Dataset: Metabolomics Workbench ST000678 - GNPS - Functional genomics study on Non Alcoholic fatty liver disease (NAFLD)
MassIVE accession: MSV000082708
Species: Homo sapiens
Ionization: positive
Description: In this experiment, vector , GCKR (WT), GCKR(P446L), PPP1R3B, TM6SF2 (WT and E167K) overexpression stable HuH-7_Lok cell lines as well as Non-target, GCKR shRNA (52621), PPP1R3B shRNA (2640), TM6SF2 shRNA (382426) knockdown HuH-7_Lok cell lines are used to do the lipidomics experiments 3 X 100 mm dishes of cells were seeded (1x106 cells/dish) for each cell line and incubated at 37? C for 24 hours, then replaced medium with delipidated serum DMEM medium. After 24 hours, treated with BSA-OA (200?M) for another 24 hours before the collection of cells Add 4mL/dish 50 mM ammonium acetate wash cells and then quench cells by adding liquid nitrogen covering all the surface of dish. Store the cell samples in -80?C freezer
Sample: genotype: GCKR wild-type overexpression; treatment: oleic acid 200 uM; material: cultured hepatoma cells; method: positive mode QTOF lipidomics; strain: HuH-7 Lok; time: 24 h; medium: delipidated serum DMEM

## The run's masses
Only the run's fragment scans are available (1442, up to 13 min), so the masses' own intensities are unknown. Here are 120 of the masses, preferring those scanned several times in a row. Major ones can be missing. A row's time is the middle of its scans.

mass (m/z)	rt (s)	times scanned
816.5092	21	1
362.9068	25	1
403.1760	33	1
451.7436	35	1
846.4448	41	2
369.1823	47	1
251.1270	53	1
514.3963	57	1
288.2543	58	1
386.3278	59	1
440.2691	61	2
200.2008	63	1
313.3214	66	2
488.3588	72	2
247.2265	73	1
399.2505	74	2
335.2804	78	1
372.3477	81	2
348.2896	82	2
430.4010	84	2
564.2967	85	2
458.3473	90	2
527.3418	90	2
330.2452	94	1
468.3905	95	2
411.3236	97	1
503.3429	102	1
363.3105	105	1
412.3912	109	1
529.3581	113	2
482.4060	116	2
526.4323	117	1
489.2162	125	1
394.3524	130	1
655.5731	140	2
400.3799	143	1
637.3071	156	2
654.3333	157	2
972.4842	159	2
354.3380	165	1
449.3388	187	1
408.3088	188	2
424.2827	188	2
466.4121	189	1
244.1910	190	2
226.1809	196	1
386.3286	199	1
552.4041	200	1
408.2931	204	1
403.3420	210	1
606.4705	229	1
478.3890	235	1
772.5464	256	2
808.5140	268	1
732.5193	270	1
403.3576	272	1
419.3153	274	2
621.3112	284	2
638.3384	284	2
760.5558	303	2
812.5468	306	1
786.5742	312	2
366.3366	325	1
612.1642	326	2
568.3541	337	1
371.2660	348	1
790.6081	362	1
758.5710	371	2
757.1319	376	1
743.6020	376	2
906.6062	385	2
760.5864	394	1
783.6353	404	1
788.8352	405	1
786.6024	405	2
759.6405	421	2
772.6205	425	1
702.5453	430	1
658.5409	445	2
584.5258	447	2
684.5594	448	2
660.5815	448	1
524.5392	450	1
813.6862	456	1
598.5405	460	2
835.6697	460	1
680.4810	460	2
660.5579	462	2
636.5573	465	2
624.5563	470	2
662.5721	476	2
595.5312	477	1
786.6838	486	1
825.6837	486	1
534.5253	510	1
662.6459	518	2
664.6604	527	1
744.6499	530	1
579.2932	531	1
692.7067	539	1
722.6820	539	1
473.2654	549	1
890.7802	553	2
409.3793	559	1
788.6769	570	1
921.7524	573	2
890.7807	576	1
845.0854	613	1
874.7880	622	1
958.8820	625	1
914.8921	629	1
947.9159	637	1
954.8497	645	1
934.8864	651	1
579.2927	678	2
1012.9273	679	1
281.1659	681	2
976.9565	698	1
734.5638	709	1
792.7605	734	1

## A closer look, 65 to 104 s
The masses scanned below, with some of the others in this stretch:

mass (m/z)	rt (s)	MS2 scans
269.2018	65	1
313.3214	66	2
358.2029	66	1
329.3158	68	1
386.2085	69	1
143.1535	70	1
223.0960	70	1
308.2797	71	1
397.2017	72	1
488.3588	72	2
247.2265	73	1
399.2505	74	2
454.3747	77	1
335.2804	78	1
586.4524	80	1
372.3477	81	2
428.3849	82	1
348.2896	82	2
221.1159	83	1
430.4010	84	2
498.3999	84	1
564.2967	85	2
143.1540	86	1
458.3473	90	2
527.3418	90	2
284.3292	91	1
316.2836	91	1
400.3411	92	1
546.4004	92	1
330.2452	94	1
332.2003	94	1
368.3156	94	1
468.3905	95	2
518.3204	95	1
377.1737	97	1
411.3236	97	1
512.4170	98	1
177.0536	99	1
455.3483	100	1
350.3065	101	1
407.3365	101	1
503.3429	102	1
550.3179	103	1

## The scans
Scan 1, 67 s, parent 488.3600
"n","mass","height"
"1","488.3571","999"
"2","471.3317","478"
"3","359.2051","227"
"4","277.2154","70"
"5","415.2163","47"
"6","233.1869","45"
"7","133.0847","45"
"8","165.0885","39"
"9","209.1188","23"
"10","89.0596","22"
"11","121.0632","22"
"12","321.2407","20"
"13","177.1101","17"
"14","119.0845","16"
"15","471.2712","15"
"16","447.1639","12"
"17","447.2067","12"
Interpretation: [M+NH4]+ of C26H46O7; best candidate, uncertain: CC(C)(C)CC(C)(C)c1ccc(OCCOCCOCCOCCOCCOCCO)cc1. This scan alone may not settle the call. Estimated probability 0.57.
Possible structures for C26H46O7 [M+NH4]+ (probability): 57% CC(C)(C)CC(C)(C)c1ccc(OCCOCCOCCOCCOCCOCCO)cc1; 43% other
Assigned peaks: m/z 488.3571 C26H50NO7+ (precursor); m/z 471.3317 C26H47O7+ (loss of NH3); m/z 359.2051 C18H31O7+

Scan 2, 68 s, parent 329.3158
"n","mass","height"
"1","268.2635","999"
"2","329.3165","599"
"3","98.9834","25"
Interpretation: Tentatively N,N-dimethyl-3-(tetradecanoylamino)propan-1-amine oxide, CCCCCCCCCCCCCC(=O)NCCC[N+](C)(C)[O-] or a related isomer (C19H40N2O2, [M+H]+). Estimated probability 0.56. Class: Fatty Acyls.
Assigned peaks: m/z 329.3165 C19H41N2O2+ (precursor); m/z 268.2635 C17H34NO+ (loss of C2H7NO)

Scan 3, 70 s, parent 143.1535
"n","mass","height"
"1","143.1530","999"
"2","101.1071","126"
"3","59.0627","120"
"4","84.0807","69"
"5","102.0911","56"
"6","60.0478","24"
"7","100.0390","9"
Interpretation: Likely formula C8H18N2 ([M+H]+, ion C8H19N2+).

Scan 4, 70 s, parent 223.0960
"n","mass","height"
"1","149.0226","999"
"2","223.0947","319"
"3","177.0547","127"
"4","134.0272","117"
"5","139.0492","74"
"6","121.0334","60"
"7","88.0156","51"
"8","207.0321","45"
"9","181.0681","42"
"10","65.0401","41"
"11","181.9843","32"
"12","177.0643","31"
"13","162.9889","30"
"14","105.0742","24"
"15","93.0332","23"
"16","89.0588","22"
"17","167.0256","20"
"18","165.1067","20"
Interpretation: Likely Diethyl phthalate, CCOC(=O)c1ccccc1C(=O)OCC (C12H14O4, [M+H]+). Estimated probability 0.74. Class: Benzene and substituted derivatives.
Possible structures for C12H14O4 [M+H]+ (probability): 74% Diethyl phthalate, CCOC(=O)c1ccccc1C(=O)OCC; 26% other
Assigned peaks: m/z 223.0947 C12H15O4+ (precursor); m/z 177.0547 C10H9O3+ (loss of C2H6O); m/z 149.0226 C8H5O3+ (loss of C4H10O)

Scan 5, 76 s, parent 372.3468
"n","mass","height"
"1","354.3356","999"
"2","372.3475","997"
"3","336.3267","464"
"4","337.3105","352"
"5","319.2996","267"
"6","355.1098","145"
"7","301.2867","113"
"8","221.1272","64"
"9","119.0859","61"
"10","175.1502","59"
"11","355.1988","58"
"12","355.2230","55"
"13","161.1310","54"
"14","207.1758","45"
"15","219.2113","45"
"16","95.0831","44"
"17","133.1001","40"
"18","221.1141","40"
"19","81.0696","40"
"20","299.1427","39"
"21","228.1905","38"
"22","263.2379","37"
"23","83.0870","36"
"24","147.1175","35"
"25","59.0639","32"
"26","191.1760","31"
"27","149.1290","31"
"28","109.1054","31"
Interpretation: Tentative composition C22H46NO3+. This scan alone may not settle the call. Estimated probability 0.89.
Assigned peaks: m/z 372.3475 C22H46NO3+ (precursor); m/z 354.3356 C22H44NO2+ (loss of H2O); m/z 337.3105 C22H41O2+ (loss of H2O + NH3); m/z 336.3267 C22H42NO+ (loss of 2 H2O); m/z 319.2996 C22H39O+ (loss of 2 H2O + NH3); m/z 133.1001 C10H13+; m/z 119.0859 C9H11+

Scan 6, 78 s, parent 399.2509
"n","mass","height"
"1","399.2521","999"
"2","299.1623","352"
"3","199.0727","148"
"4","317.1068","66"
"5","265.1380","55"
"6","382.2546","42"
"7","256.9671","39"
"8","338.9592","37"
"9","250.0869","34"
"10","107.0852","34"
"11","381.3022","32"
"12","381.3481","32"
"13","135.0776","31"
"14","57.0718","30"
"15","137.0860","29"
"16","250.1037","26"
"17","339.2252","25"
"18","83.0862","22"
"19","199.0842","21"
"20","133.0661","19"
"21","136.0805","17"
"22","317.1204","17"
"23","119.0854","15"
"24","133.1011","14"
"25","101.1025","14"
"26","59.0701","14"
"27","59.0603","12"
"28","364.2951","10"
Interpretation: Tentatively Tri(butoxyethyl)phosphate, CCCCOCCOP(=O)(OCCOCCCC)OCCOCCCC or a related isomer (C18H39O7P, [M+H]+). Estimated probability 0.56.
Possible structures for C18H39O7P [M+H]+ (probability): 68% Tri(butoxyethyl)phosphate, CCCCOCCOP(=O)(OCCOCCCC)OCCOCCCC; 6% tris[1-(2-methylpropoxy)ethyl] phosphate, CC(C)COC(C)OP(=O)(OC(C)OCC(C)C)OC(C)OCC(C)C; 26% other
Assigned peaks: m/z 399.2521 C18H40O7P+ (precursor); m/z 299.1623 C12H28O6P+; m/z 199.0727 C6H16O5P+; m/z 119.0854 C9H11+; m/z 107.0852 C8H11+; m/z 83.0862 C6H11+

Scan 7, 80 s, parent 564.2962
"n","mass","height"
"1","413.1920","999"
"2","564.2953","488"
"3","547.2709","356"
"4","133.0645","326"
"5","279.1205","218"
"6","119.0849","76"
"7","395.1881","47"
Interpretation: Precursor loses NH3 to 547.2709. Small ions: 119.0849 C9H11+.

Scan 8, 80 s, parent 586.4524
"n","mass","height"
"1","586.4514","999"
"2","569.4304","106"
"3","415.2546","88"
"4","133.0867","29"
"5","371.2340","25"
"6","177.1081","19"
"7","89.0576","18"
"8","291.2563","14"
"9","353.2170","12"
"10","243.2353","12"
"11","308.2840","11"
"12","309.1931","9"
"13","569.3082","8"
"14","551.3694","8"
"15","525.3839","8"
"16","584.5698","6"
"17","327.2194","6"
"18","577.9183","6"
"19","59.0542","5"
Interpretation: Tentative composition C29H64NO10+. This spectrum alone may not be enough to confirm it.

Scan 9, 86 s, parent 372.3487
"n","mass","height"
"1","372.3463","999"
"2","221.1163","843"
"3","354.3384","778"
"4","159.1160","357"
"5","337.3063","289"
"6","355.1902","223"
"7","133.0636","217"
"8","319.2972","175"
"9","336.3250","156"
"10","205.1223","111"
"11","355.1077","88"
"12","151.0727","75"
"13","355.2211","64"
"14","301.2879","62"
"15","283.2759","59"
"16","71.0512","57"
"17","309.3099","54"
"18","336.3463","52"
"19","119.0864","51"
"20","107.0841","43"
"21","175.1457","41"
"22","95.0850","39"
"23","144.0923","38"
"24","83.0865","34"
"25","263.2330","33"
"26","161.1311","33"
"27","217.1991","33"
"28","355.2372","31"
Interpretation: Composition C22H46NO3+; not identified further. This scan alone may not settle the call.

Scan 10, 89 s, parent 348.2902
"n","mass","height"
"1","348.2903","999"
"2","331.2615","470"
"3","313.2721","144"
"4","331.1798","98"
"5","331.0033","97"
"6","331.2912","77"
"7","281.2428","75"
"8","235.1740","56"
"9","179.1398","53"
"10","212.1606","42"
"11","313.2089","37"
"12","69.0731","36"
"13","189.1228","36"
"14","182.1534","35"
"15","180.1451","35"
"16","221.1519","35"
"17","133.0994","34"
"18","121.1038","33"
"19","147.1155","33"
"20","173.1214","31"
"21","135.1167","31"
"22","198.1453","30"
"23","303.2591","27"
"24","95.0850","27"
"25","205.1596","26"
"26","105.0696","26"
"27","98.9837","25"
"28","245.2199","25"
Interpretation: Composition C22H38NO2+; not identified further.

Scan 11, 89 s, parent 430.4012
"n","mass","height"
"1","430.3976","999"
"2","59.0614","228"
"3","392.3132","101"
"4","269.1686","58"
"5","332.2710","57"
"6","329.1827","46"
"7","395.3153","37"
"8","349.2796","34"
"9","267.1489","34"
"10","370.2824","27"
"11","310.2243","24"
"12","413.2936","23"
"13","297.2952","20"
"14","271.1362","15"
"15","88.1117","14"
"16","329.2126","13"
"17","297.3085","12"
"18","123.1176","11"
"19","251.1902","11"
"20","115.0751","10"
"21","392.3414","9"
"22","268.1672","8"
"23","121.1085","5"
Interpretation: Small ions: 123.1176 C9H15+, 88.1117 C5H14N+.

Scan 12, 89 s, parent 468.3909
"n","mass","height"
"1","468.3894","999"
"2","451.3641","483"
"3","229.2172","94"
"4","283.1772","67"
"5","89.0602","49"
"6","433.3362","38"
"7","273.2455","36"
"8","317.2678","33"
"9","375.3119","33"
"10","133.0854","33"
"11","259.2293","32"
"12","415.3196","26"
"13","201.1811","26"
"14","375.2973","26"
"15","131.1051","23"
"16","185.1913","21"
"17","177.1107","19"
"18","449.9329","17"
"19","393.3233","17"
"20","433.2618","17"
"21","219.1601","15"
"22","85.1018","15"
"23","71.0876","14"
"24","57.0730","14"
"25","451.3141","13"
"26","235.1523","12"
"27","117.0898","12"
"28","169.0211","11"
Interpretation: Likely formula C24H50O7 ([M+NH4]+, ion C24H54NO7+). This scan alone may not settle the call. Estimated probability 0.91.
Possible structures for C24H50O7 [M+NH4]+ (probability): 41% Hexaethylene glycol monododecyl ether, CCCCCCCCCCCCOCCOCCOCCOCCOCCOCCO; 4% CCCCCCCCCCC(C)OCCOCCOCCOCCOCCOCCO (in silico); 3% CCCCCCCC(CCCC)OCCOCCOCCOCCOCCOCCO; 52% other
Assigned peaks: m/z 468.3894 C24H54NO7+ (precursor); m/z 451.3641 C24H51O7+ (loss of NH3); m/z 375.3119 C21H43O5+; m/z 229.2172 C14H29O2+

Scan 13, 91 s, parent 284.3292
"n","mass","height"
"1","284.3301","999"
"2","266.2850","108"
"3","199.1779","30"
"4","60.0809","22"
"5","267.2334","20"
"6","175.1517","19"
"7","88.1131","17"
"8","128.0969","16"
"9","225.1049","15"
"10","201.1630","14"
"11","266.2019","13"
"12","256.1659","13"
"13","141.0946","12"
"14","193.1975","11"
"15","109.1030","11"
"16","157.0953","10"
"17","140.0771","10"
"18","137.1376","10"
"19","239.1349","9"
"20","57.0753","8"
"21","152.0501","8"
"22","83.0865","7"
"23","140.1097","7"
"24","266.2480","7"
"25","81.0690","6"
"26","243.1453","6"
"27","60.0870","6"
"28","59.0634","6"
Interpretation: Small ions: 81.0690 C6H9+, 60.0809 C3H10N+.

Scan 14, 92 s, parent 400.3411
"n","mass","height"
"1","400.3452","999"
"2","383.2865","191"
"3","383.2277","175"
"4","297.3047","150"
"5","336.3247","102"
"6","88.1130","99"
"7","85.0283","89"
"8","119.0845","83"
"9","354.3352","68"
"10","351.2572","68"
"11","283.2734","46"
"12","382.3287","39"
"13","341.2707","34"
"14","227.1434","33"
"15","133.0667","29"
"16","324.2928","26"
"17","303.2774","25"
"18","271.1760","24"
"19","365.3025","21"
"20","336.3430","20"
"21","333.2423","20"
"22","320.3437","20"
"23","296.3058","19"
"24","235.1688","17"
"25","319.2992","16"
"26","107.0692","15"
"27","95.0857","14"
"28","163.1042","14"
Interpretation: Precursor loses H2O to 382.3287, H2O + NH3 to 365.3025, CH2O2 to 354.3352, CH2O2 + H2O to 336.3247. Small ions: 95.0857 C7H11+, 85.0283 C4H5O2+.

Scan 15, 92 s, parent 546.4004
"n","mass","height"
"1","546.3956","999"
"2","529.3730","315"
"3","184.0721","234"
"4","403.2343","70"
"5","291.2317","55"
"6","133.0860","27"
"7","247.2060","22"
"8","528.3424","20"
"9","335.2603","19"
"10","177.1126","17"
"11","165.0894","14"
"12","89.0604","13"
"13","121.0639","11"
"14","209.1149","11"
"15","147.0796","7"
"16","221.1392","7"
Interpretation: Precursor loses NH3 to 529.3730. Small ions: 133.0860 C6H13O3+.

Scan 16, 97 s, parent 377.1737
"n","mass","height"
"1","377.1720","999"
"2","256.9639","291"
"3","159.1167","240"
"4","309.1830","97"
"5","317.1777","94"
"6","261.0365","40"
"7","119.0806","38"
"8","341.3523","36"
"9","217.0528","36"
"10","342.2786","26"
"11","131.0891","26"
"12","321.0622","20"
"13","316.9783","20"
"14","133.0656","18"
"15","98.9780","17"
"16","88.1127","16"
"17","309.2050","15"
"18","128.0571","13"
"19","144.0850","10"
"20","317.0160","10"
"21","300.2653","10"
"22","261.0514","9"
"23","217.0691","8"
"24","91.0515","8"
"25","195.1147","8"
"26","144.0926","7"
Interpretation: Tentative composition C22H26NaO4+. Another ion of the same compound would help confirm this.

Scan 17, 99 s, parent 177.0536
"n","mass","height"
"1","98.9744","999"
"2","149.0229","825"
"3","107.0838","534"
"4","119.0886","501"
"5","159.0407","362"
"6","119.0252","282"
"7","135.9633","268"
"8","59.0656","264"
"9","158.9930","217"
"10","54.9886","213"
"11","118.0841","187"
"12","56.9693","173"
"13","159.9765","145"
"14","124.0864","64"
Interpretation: Precursor loses C2H4 to 149.0229.

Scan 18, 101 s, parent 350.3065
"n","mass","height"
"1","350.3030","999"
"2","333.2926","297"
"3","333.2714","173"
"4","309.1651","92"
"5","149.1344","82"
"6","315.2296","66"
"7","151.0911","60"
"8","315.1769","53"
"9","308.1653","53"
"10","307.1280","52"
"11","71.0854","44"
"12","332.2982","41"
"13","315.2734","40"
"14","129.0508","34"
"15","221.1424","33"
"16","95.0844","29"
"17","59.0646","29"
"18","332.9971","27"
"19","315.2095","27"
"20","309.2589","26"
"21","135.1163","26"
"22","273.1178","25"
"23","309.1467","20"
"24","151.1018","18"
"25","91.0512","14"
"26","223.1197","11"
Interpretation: Tentative composition C22H40NO2+.

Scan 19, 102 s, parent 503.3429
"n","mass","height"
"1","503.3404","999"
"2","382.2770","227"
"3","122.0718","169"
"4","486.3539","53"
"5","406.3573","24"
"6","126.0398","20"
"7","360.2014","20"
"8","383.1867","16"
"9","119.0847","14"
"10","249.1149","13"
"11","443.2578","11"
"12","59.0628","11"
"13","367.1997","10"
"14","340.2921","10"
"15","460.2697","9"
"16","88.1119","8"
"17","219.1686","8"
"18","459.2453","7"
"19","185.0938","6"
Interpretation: Tentative composition C28H47N4O2S+. This scan alone may not settle the call. Estimated probability 0.61.
Possible structures for C28H47N4O2S [M]+ (probability): 9% CCCCCCCCCCCCCCCC(=O)OCCc1sc[n+](Cc2cnc(C)nc2N)c1C (in silico); 3% CCCCCCCCCCCCCCCC(=O)Nc1nc(C)ncc1C[n+]1csc(CCO)c1C (in silico); 88% other
Assigned peaks: m/z 503.3404 C28H47N4O2S+ (precursor); m/z 382.2770 C22H40NO2S+; m/z 122.0718 C6H8N3+; m/z 119.0847 C9H11+

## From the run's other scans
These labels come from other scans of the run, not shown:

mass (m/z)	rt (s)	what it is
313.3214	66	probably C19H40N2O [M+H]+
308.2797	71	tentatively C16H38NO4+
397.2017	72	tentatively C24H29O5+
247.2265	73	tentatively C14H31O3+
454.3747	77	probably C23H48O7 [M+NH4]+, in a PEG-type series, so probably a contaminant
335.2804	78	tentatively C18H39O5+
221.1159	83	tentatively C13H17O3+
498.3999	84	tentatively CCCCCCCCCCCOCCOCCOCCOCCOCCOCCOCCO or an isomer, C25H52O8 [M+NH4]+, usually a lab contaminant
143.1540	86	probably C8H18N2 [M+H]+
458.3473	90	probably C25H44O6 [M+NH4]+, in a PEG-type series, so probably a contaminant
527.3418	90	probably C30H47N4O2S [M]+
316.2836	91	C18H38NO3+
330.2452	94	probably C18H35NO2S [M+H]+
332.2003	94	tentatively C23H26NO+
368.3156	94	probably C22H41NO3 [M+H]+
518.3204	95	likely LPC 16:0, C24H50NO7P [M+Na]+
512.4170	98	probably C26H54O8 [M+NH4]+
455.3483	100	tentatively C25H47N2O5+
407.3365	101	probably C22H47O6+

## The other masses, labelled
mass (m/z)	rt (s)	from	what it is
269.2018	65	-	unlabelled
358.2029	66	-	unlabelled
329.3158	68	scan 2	tentatively N,N-dimethyl-3-(tetradecanoylamino)propan-1-amine oxide or an isomer, C19H40N2O2 [M+H]+, usually a lab contaminant
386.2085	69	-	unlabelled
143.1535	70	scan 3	probably C8H18N2 [M+H]+
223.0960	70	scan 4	likely Diethyl phthalate, C12H14O4 [M+H]+, usually a lab contaminant
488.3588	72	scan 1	tentatively CC(C)(C)CC(C)(C)c1ccc(OCCOCCOCCOCCOCCOCCO)cc1, C26H46O7 [M+NH4]+, usually a lab contaminant
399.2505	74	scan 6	tentatively Tri(butoxyethyl)phosphate or an isomer, C18H39O7P [M+H]+, usually a lab contaminant
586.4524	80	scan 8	tentatively C29H64NO10+, in a PEG-type series, so probably a contaminant
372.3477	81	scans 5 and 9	tentatively C22H46NO3+
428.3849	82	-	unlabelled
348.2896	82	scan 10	probably C22H38NO2+
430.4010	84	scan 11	unlabelled
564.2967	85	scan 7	unlabelled
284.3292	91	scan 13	unlabelled
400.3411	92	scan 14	unlabelled
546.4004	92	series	probably an ethoxylated polymer, in a series 44.026 Da apart in neutral mass
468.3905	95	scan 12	probably C24H50O7 [M+NH4]+
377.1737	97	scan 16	tentatively C22H26NaO4+
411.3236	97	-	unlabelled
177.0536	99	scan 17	unlabelled
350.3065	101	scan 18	tentatively C22H40NO2+
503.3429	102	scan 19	tentatively C28H47N4O2S+
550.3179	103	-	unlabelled